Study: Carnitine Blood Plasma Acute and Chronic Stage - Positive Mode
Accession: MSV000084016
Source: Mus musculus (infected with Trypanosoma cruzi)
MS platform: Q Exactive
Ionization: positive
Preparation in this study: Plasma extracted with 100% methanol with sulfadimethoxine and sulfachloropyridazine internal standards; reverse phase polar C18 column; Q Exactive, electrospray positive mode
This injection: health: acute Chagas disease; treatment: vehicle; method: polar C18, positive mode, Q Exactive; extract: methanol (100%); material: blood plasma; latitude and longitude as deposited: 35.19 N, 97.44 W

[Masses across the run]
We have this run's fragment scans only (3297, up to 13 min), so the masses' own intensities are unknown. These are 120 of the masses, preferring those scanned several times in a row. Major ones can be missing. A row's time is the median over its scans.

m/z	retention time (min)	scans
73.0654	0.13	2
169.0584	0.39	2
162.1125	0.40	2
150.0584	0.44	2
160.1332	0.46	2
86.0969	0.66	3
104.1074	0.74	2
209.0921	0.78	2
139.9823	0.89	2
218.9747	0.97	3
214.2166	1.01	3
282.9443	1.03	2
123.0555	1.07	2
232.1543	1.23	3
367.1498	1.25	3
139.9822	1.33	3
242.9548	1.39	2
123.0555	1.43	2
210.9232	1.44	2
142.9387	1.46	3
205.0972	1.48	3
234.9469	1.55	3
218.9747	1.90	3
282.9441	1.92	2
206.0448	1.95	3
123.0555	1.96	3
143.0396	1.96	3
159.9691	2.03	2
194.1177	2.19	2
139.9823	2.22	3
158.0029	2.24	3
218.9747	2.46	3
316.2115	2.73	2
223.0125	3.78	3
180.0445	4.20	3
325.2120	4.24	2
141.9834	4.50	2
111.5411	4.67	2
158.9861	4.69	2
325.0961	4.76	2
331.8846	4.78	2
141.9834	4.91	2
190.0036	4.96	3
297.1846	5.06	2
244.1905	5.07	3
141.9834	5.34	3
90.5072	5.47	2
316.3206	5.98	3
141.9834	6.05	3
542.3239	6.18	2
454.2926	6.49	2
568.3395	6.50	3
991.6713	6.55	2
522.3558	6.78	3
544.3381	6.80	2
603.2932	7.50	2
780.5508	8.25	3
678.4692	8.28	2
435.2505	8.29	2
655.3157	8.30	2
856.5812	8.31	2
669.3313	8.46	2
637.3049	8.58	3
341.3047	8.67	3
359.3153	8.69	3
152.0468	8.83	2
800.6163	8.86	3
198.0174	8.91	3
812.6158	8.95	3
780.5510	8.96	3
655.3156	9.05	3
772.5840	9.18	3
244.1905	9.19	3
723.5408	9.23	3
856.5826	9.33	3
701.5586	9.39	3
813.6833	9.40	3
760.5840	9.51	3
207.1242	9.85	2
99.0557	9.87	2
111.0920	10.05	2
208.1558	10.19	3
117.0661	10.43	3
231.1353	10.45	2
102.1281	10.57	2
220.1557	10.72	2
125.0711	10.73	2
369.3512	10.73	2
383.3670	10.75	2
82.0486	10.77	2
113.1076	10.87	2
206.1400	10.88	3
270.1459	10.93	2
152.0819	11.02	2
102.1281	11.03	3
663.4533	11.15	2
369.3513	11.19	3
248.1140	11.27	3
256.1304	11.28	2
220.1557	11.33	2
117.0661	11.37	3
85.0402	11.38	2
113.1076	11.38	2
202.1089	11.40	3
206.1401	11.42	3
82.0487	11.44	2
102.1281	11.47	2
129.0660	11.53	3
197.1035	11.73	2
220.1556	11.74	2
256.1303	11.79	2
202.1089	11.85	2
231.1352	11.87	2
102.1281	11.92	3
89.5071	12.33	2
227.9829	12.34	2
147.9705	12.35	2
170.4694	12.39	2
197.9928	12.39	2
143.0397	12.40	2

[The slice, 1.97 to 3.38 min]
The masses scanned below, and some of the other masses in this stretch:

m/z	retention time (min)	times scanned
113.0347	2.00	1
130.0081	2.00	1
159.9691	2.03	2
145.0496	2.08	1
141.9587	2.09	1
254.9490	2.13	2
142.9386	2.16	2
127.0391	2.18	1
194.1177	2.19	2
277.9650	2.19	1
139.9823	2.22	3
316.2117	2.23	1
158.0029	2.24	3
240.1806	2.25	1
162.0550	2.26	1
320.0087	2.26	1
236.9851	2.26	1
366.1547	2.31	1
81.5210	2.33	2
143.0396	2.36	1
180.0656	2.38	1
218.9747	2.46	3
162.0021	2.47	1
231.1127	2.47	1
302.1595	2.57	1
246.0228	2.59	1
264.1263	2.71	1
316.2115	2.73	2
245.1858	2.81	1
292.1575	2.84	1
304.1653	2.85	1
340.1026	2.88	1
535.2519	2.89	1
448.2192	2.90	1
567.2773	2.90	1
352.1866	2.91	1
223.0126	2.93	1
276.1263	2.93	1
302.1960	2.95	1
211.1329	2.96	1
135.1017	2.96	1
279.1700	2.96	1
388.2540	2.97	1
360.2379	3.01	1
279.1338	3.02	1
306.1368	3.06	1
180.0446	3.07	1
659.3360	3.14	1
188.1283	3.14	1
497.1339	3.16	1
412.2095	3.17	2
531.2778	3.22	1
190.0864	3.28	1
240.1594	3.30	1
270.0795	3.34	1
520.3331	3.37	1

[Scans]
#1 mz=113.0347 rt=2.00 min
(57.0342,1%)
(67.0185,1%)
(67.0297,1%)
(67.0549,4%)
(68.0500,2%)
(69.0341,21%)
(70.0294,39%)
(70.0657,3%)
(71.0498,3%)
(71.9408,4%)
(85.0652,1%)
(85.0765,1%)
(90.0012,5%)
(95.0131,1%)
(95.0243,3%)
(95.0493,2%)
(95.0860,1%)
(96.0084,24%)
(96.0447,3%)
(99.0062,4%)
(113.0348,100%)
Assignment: Likely Uracil, O=c1cc[nH]c(=O)[nH]1 (C4H4N2O2, [M+H]+). (p = 0.79). Likely class: Diazines.
Ranked candidates for C4H4N2O2 [M+H]+:
- Uracil, O=c1cc[nH]c(=O)[nH]1 79%
- other 21%
Peak assignments:
- m/z 70.0294 C3H4NO+ (loss of HNCO)
- m/z 95.0243 C4H3N2O+ (loss of H2O)
- m/z 96.0084 C4H2NO2+ (loss of NH3)
- m/z 113.0348 C4H5N2O2+ precursor

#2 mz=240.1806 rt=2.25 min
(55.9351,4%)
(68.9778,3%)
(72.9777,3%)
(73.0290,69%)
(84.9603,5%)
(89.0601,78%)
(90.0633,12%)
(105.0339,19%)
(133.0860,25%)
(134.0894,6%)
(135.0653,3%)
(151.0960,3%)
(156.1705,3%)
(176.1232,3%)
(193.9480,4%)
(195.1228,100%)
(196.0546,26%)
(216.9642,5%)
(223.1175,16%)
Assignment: [M+NH4]+ of C10H22O5; best candidate, uncertain: 3,6,9,12-Tetraoxatetradecan-1-ol, CCOCCOCCOCCOCCO. (p = 0.66).
Ranked candidates for C10H22O5 [M+NH4]+:
- 3,6,9,12-Tetraoxatetradecan-1-ol, CCOCCOCCOCCOCCO 66%
- other 34%
Peak assignments:
- m/z 73.0290 C3H5O2+
- m/z 89.0601 C4H9O2+
- m/z 195.1228 C8H19O5+ (loss of C2H7N)

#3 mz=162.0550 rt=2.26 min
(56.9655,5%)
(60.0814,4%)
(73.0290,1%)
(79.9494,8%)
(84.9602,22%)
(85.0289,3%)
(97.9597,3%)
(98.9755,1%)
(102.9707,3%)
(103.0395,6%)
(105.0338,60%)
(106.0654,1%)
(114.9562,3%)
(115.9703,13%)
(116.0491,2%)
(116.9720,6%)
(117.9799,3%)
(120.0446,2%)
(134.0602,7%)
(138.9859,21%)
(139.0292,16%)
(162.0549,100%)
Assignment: C9H8NO2+; most likely C9H7NO2 as [M+H]+. No structure assigned.

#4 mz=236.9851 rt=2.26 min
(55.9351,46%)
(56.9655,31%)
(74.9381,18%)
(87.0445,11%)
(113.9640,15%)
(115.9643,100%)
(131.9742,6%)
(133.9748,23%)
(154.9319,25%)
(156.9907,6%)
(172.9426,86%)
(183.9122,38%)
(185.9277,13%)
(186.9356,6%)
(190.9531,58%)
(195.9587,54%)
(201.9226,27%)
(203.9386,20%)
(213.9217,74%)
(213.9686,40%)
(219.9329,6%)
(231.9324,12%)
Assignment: Reads as inorganic or metal-containing ion. (p = 0.80)

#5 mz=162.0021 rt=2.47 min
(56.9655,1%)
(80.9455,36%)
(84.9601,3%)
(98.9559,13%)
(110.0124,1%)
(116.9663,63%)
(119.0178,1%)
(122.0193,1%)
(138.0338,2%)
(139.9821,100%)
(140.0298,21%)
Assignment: Reads as inorganic or metal-containing ion. (p = 0.80)

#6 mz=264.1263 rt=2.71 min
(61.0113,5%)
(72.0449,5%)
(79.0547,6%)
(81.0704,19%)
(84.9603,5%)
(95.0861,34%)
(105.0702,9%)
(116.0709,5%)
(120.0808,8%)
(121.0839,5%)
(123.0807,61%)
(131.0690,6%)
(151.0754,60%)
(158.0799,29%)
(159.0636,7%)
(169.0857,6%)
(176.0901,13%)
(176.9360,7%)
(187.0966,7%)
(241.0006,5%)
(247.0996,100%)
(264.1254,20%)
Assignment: Tentative composition C11H22NO4S+. (p = 0.76).
Peak assignments:
- m/z 61.0113 C2H5S+
- m/z 72.0449 C3H6NO+
- m/z 79.0547 C6H7+
- m/z 81.0704 C6H9+
- m/z 95.0861 C7H11+
- m/z 105.0702 C8H9+
- m/z 116.0709 C5H10NO2+
- m/z 120.0808 C8H10N+
- m/z 123.0807 C8H11O+
- m/z 151.0754 C9H11O2+
- m/z 169.0857 C9H13O3+
- m/z 187.0966 C9H15O4+ (loss of C2H7NS)
- m/z 247.0996 C11H19O4S+ (loss of NH3)
- m/z 264.1254 C11H22NO4S+ precursor

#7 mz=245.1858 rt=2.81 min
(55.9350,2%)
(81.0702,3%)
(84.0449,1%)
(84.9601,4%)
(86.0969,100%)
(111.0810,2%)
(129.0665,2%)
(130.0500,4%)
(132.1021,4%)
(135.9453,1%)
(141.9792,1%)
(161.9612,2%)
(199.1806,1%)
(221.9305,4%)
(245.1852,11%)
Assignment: Tentatively Leucylleucine, CC(C)CC(N)C(=O)NC(CC(C)C)C(=O)O or a related isomer (C12H24N2O3, [M+H]+). (p = 0.66).
Ranked candidates for C12H24N2O3 [M+H]+:
- Leucylleucine, CC(C)CC(N)C(=O)NC(CC(C)C)C(=O)O 10%
- Isoleucylisoleucine, CCC(C)C(N)C(=O)NC(C(=O)O)C(C)CC 5%
- H-Leu-Ile-OH, CCC(C)C(NC(=O)C(N)CC(C)C)C(=O)O 4%
- other 81%
Peak assignments:
- m/z 86.0969 C5H12N+
- m/z 132.1021 C6H14NO2+
- m/z 245.1852 C12H25N2O3+ precursor

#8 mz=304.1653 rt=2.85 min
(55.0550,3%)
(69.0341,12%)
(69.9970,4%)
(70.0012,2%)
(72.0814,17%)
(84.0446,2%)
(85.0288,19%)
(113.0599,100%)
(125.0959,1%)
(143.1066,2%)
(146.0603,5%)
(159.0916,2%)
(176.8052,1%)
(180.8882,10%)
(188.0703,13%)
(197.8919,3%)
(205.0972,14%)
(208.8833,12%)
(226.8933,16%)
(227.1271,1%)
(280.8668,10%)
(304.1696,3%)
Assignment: Tentatively Val-trp, CC(C)C(N)C(=O)NC(Cc1c[nH]c2ccccc12)C(=O)O or a related isomer (C16H21N3O3, [M+H]+). (p = 0.64).
Ranked candidates for C16H21N3O3 [M+H]+:
- Val-trp, CC(C)C(N)C(=O)NC(Cc1c[nH]c2ccccc12)C(=O)O 37%
- 2-(2-aminopentanoylamino)-3-(1H-indol-3-yl)propanoic acid, CCCC(N)C(=O)NC(Cc1c[nH]c2ccccc12)C(=O)O 7%
- other 56%
Peak assignments:
- m/z 69.0341 C4H5O+
- m/z 72.0814 C4H10N+
- m/z 85.0288 C4H5O2+
- m/z 113.0599 C6H9O2+
- m/z 146.0603 C9H8NO+
- m/z 188.0703 C11H10NO2+
- m/z 205.0972 C11H13N2O2+ (loss of C5H9NO)
- m/z 304.1696 C16H22N3O3+ precursor

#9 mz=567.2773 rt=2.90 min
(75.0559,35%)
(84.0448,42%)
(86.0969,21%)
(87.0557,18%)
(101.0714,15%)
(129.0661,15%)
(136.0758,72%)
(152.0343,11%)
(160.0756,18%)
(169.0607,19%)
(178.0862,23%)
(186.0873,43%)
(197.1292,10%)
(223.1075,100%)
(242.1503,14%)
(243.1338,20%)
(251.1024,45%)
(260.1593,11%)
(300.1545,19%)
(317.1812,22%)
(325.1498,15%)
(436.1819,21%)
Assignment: C25H39N6O9+; most likely C25H38N6O9 as [M+H]+. No structure assigned. (p = 0.99).
Ranked candidates for C25H38N6O9 [M+H]+:
- CC(C)CC(NC(=O)C(CCC(N)=O)NC(=O)CNC(=O)C(Cc1ccc(O)cc1)NC(=O)C(N)CO)C(=O)O (in silico) 16%
- other 84%
Peak assignments:
- m/z 75.0559 C2H7N2O+
- m/z 84.0448 C4H6NO+
- m/z 86.0969 C5H12N+
- m/z 87.0557 C3H7N2O+
- m/z 101.0714 C4H9N2O+
- m/z 129.0661 C5H9N2O2+
- m/z 136.0758 C8H10NO+
- m/z 152.0343 C7H6NO3+
- m/z 160.0756 C10H10NO+
- m/z 169.0607 C7H9N2O3+
- m/z 178.0862 C10H12NO2+
- m/z 186.0873 C7H12N3O3+
- m/z 197.1292 C10H17N2O2+
- m/z 223.1075 C11H15N2O3+
- m/z 242.1503 C11H20N3O3+
- m/z 243.1338 C11H19N2O4+
- m/z 325.1498 C13H25O9+

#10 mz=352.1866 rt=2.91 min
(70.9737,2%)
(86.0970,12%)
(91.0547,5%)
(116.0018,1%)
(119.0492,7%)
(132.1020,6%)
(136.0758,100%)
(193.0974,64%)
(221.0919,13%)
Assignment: C17H26N3O5+; most likely C17H25N3O5 as [M+H]+. No structure assigned. (p = 0.91).
Ranked candidates for C17H25N3O5 [M+H]+:
- Gly-Tyr-Ile, CCC(C)C(NC(=O)C(Cc1ccc(O)cc1)NC(=O)CN)C(=O)O 11%
- Gly-Tyr-Leu, CC(C)CC(NC(=O)C(Cc1ccc(O)cc1)NC(=O)CN)C(=O)O 10%
- other 79%
Peak assignments:
- m/z 86.0970 C5H12N+
- m/z 91.0547 C7H7+
- m/z 119.0492 C8H7O+
- m/z 132.1020 C6H14NO2+
- m/z 136.0758 C8H10NO+
- m/z 193.0974 C10H13N2O2+
- m/z 221.0919 C11H13N2O3+

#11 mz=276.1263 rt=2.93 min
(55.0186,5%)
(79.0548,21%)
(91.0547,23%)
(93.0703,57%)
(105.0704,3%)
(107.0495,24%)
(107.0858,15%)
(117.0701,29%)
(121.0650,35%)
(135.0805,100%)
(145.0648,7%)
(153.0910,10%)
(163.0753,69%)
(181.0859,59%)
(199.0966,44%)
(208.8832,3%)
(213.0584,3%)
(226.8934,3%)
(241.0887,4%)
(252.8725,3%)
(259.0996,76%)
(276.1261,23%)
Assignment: Composition C12H22NO4S+; not identified further. (p = 0.99).
Peak assignments:
- m/z 55.0186 C3H3O+
- m/z 79.0548 C6H7+
- m/z 91.0547 C7H7+
- m/z 93.0703 C7H9+
- m/z 107.0495 C7H7O+
- m/z 107.0858 C8H11+
- m/z 117.0701 C9H9+
- m/z 121.0650 C8H9O+
- m/z 135.0805 C9H11O+
- m/z 145.0648 C10H9O+
- m/z 153.0910 C9H13O2+
- m/z 163.0753 C10H11O2+
- m/z 181.0859 C10H13O3+
- m/z 199.0966 C10H15O4+ (loss of C2H7NS)
- m/z 259.0996 C12H19O4S+ (loss of NH3)
- m/z 276.1261 C12H22NO4S+ precursor

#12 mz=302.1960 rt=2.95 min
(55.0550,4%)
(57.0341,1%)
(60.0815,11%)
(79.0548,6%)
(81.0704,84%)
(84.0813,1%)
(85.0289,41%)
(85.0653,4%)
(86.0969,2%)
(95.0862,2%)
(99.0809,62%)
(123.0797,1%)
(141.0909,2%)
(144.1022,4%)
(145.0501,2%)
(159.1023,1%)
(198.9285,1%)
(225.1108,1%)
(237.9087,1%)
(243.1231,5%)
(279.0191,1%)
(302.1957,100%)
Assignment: Fragments are those of a acylcarnitine. Mass fits CAR 8:1;O, C15H27NO5, as [M+H]+. The places of the oxygens and of any double bond are not determined.
Peak assignments:
- m/z 55.0550 C4H7+
- m/z 60.0815 C3H10N+
- m/z 79.0548 C6H7+
- m/z 81.0704 C6H9+
- m/z 85.0289 C4H5O2+
- m/z 85.0653 C5H9O+
- m/z 99.0809 C6H11O+
- m/z 144.1022 C7H14NO2+
- m/z 243.1231 C12H19O5+ (loss of C3H9N)
- m/z 302.1957 C15H28NO5+ precursor

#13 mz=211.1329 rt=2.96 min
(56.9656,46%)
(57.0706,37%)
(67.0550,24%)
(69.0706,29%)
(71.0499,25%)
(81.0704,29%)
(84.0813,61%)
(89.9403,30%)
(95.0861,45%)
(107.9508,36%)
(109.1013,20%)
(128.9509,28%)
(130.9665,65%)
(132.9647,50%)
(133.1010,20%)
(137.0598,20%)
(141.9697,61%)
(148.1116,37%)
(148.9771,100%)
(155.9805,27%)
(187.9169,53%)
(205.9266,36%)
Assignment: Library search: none. No formula scored well. Fragments with one fitting formula: 133.1010 C10H13+, 109.1013 C8H13+, 95.0861 C7H11+, 81.0704 C6H9+, 71.0499 C4H7O+, 69.0706 C5H9+, 67.0550 C5H7+, 57.0706 C4H9+.

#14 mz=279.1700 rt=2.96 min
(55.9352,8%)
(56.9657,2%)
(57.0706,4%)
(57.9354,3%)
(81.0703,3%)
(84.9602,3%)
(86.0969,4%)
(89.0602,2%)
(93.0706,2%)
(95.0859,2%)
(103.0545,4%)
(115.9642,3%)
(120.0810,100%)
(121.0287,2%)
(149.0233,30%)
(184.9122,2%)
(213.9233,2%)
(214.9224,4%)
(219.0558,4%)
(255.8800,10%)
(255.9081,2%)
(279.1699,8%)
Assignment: C15H23N2O3+; most likely C15H22N2O3 as [M+H]+. No structure assigned. (p = 0.94). Likely class: Carboxylic acids and derivatives.
Peak assignments:
- m/z 120.0810 C8H10N+
- m/z 149.0233 C8H5O3+
- m/z 279.1699 C15H23N2O3+ precursor

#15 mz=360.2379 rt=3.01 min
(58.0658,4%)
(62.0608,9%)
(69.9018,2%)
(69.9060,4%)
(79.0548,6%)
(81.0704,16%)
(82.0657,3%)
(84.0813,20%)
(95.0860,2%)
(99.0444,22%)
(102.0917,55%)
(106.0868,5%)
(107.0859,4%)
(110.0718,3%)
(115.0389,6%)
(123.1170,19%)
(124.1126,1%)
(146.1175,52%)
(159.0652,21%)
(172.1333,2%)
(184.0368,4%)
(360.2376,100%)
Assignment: C18H34NO6+; most likely C18H33NO6 as [M+H]+. No structure assigned. (p = 0.96).
Ranked candidates for C18H33NO6 [M+H]+:
- COC(=O)CCC(=O)OC1CC(C)(C)N(OCC(C)(C)O)C(C)(C)C1 4%
- CC(C)(O)CON1C(C)(C)CC(OC(=O)CCCC(=O)O)CC1(C)C 3%
- CC1(C)CC(O)CC(C)(C)N1CCOCCOC(=O)CCCC(=O)O (in silico) 3%
- other 90%
Peak assignments:
- m/z 58.0658 C3H8N+
- m/z 62.0608 C2H8NO+
- m/z 79.0548 C6H7+
- m/z 81.0704 C6H9+
- m/z 82.0657 C5H8N+
- m/z 84.0813 C5H10N+
- m/z 99.0444 C5H7O2+
- m/z 102.0917 C5H12NO+
- m/z 106.0868 C4H12NO2+
- m/z 107.0859 C8H11+
- m/z 115.0389 C5H7O3+
- m/z 123.1170 C9H15+
- m/z 146.1175 C7H16NO2+
- m/z 159.0652 C7H11O4+
- m/z 360.2376 C18H34NO6+ precursor

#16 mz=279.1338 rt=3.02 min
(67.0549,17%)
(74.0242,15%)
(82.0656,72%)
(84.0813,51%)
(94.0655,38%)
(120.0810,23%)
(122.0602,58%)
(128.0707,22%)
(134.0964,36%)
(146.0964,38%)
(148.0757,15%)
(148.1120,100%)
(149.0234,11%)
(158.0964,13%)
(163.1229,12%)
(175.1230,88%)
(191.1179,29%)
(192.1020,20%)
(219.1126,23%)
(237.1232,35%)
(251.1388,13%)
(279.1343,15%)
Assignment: Tentative composition C14H19N2O4+. (p = 0.52).
Peak assignments:
- m/z 67.0549 C5H7+
- m/z 74.0242 C2H4NO2+
- m/z 82.0656 C5H8N+
- m/z 84.0813 C5H10N+
- m/z 94.0655 C6H8N+
- m/z 120.0810 C8H10N+
- m/z 122.0602 C7H8NO+
- m/z 128.0707 C6H10NO2+
- m/z 134.0964 C9H12N+
- m/z 146.0964 C10H12N+
- m/z 148.0757 C9H10NO+
- m/z 148.1120 C10H14N+
- m/z 149.0234 C8H5O3+
- m/z 158.0964 C11H12N+
- m/z 163.1229 C10H15N2+
- m/z 175.1230 C11H15N2+
- m/z 191.1179 C11H15N2O+ (loss of C3H4O3)
- m/z 192.1020 C11H14NO2+ (loss of C3H5NO2)
- m/z 219.1126 C12H15N2O2+ (loss of C2H4O2)
- m/z 237.1232 C12H17N2O3+ (loss of C2H2O)
- m/z 251.1388 C13H19N2O3+ (loss of CO)
- m/z 279.1343 C14H19N2O4+ precursor

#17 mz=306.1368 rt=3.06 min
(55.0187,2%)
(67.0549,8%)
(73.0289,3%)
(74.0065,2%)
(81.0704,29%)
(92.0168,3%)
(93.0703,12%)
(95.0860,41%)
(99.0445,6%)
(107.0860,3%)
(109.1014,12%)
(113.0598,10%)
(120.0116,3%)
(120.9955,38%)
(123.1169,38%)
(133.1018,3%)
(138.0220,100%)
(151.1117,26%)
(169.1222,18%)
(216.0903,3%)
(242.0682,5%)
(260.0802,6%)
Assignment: Composition C13H24NO5S+; not identified further. (p = 0.97).
Peak assignments:
- m/z 67.0549 C5H7+
- m/z 81.0704 C6H9+
- m/z 93.0703 C7H9+
- m/z 95.0860 C7H11+
- m/z 99.0445 C5H7O2+
- m/z 109.1014 C8H13+
- m/z 113.0598 C6H9O2+
- m/z 120.9955 C3H5O3S+
- m/z 123.1169 C9H15+
- m/z 138.0220 C3H8NO3S+
- m/z 151.1117 C10H15O+
- m/z 169.1222 C10H17O2+

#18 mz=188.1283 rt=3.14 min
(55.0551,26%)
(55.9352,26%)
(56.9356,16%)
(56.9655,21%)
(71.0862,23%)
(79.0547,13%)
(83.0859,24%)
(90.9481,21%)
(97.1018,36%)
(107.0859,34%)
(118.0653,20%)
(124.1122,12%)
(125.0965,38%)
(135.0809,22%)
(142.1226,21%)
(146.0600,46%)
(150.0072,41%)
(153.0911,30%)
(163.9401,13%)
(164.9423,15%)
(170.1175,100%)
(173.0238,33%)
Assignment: Composition C9H18NO3+; not identified further. (p = 0.99).
Ranked candidates for C9H17NO3 [M+H]+:
- 8-amino-7-oxononanoic acid, CC(N)C(=O)CCCCCC(=O)O 8%
- 9-amino-9-oxononanoic acid, NC(=O)CCCCCCCC(=O)O 7%
- 9-amino-8-oxononanoic acid, NCC(=O)CCCCCCC(=O)O 4%
- other 81%
Peak assignments:
- m/z 55.0551 C4H7+
- m/z 71.0862 C5H11+
- m/z 79.0547 C6H7+
- m/z 83.0859 C6H11+
- m/z 97.1018 C7H13+ (loss of C2H5NO3)
- m/z 107.0859 C8H11+
- m/z 118.0653 C8H8N+
- m/z 124.1122 C8H14N+ (loss of CH2O2 + H2O)
- m/z 125.0965 C8H13O+ (loss of CH5NO2)
- m/z 135.0809 C9H11O+ (loss of 2 H2O + NH3)
- m/z 142.1226 C8H16NO+ (loss of CH2O2)
- m/z 153.0911 C9H13O2+ (loss of H2O + NH3)
- m/z 170.1175 C9H16NO2+ (loss of H2O)

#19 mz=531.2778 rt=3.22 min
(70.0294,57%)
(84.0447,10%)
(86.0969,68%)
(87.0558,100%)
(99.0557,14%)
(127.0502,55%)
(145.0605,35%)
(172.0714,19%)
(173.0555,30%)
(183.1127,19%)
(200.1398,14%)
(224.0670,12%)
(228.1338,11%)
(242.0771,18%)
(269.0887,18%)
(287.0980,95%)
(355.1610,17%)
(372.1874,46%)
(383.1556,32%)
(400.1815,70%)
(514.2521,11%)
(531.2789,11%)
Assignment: C22H39N6O9+; most likely C22H38N6O9 as [M+H]+. No structure assigned. (p = 0.98).
Peak assignments:
- m/z 70.0294 C3H4NO+
- m/z 84.0447 C4H6NO+
- m/z 86.0969 C5H12N+
- m/z 87.0558 C3H7N2O+
- m/z 99.0557 C4H7N2O+
- m/z 127.0502 C5H7N2O2+
- m/z 145.0605 C5H9N2O3+
- m/z 172.0714 C6H10N3O3+
- m/z 173.0555 C6H9N2O4+
- m/z 183.1127 C9H15N2O2+
- m/z 200.1398 C9H18N3O2+
- m/z 224.0670 C9H10N3O4+
- m/z 228.1338 C8H16N6O2+•
- m/z 242.0771 C9H12N3O5+
- m/z 269.0887 C10H13N4O5+
- m/z 355.1610 C15H23N4O6+
- m/z 372.1874 C15H26N5O6+
- m/z 383.1556 C16H23N4O7+
- m/z 514.2521 C22H36N5O9+ (loss of NH3)
- m/z 531.2789 C22H39N6O9+ precursor

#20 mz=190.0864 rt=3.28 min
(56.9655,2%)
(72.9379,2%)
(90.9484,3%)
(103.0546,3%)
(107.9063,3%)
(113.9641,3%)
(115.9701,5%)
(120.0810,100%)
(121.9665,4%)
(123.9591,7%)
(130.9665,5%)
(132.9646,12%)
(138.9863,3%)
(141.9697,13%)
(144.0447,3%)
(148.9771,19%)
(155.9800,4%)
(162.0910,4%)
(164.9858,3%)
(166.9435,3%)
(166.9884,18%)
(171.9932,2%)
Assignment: C11H12NO2+; most likely C11H11NO2 as [M+H]+. No structure assigned. (p = 0.94).
Peak assignments:
- m/z 120.0810 C8H10N+ (loss of C3H2O2)
- m/z 162.0910 C10H12NO+ (loss of CO)

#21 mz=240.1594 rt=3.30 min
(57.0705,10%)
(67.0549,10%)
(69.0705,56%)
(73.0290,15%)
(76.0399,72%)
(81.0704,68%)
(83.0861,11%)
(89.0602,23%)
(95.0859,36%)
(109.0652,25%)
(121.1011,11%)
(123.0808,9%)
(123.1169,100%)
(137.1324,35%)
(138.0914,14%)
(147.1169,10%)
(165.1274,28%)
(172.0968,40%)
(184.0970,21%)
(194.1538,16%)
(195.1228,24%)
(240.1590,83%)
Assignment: C13H22NO3+; most likely C13H21NO3 as [M+H]+. No structure assigned. (p = 0.75).
Ranked candidates for C13H21NO3 [M+H]+:
- CC(C)=CCCC(C)=CCC(=O)NCC(=O)O (in silico) 10%
- C=C(C)C(CC=C(C)C)CC(=O)NCC(=O)O (in silico) 4%
- other 86%
Peak assignments:
- m/z 57.0705 C4H9+
- m/z 67.0549 C5H7+
- m/z 69.0705 C5H9+
- m/z 73.0290 C3H5O2+
- m/z 76.0399 C2H6NO2+
- m/z 81.0704 C6H9+
- m/z 83.0861 C6H11+
- m/z 95.0859 C7H11+
- m/z 109.0652 C7H9O+
- m/z 121.1011 C9H13+
- m/z 123.0808 C8H11O+
- m/z 123.1169 C9H15+
- m/z 137.1324 C10H17+
- m/z 138.0914 C8H12NO+
- m/z 147.1169 C11H15+ (loss of C2H7NO3)
- m/z 165.1274 C11H17O+ (loss of C2H5NO2)
- m/z 172.0968 C8H14NO3+ (loss of C5H8)
- m/z 184.0970 C9H14NO3+ (loss of C4H8)
- m/z 194.1538 C12H20NO+ (loss of CH2O2)
- m/z 240.1590 C13H22NO3+ precursor

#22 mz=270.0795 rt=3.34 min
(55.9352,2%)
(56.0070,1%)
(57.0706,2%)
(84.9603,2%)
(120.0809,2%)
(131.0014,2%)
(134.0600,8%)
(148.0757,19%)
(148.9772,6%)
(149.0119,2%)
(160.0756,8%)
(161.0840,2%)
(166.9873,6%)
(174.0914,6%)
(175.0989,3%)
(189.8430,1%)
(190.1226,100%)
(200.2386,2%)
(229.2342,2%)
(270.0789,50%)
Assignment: Tentative composition C12H16NO4S+. (p = 0.65).
Ranked candidates for C12H15NO4S [M+H]+:
- CC1=CC(C)(C)Nc2ccc(OS(=O)(=O)O)cc21 (in silico) 13%
- other 87%
Peak assignments:
- m/z 134.0600 C8H8NO+
- m/z 148.0757 C9H10NO+
- m/z 160.0756 C10H10NO+
- m/z 174.0914 C11H12NO+ (loss of CH4O3S)
- m/z 190.1226 C12H16NO+ (loss of SO3)
- m/z 270.0789 C12H16NO4S+ precursor

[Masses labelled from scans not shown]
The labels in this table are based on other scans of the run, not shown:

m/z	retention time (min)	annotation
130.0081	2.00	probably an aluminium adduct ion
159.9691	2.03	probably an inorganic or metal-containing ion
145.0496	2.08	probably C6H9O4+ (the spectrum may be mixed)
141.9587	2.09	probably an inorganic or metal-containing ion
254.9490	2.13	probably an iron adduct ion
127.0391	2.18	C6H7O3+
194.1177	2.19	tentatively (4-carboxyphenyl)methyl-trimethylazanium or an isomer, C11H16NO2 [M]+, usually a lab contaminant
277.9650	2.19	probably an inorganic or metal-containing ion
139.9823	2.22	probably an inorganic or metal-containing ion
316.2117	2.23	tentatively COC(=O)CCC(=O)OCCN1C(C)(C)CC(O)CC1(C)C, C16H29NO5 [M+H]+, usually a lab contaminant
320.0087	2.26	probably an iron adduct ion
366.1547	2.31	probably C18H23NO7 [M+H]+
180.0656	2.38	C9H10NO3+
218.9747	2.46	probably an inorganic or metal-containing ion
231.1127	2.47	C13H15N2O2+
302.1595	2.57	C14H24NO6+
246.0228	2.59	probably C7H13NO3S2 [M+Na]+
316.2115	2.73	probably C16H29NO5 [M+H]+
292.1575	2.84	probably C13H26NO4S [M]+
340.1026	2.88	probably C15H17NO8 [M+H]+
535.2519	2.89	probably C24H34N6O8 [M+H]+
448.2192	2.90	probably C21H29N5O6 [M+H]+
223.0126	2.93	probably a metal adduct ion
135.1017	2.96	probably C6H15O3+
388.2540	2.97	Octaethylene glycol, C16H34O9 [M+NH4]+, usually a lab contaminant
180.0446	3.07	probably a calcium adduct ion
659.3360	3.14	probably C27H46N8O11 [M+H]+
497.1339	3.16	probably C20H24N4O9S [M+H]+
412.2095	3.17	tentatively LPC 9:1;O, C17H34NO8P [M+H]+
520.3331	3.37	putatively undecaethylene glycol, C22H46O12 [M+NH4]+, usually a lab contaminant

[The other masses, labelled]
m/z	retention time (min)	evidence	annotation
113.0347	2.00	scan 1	likely Uracil, C4H4N2O2 [M+H]+
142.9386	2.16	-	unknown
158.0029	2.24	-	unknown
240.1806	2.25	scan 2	tentatively 3,6,9,12-Tetraoxatetradecan-1-ol, C10H22O5 [M+NH4]+, usually a lab contaminant
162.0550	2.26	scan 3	probably C9H7NO2 [M+H]+
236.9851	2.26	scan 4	probably an inorganic or metal-containing ion
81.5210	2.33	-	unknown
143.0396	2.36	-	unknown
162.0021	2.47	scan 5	probably an inorganic or metal-containing ion
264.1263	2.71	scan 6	tentatively C11H22NO4S+
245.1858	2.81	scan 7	tentatively Leucylleucine or an isomer, C12H24N2O3 [M+H]+
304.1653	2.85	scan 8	tentatively Val-trp or an isomer, C16H21N3O3 [M+H]+
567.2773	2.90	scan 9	probably C25H38N6O9 [M+H]+
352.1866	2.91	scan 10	probably C17H25N3O5 [M+H]+
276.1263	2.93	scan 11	C12H22NO4S+
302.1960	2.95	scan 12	CAR 8:1;O, C15H27NO5 [M+H]+
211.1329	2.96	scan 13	unknown
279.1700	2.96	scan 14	probably C15H22N2O3 [M+H]+
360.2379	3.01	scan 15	probably C18H33NO6 [M+H]+
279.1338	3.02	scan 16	tentatively C14H19N2O4+
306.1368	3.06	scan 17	C13H24NO5S+
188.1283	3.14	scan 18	C9H18NO3+
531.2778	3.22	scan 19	probably C22H38N6O9 [M+H]+
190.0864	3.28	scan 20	probably C11H11NO2 [M+H]+
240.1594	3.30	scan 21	probably C13H21NO3 [M+H]+
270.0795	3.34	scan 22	tentatively C12H16NO4S+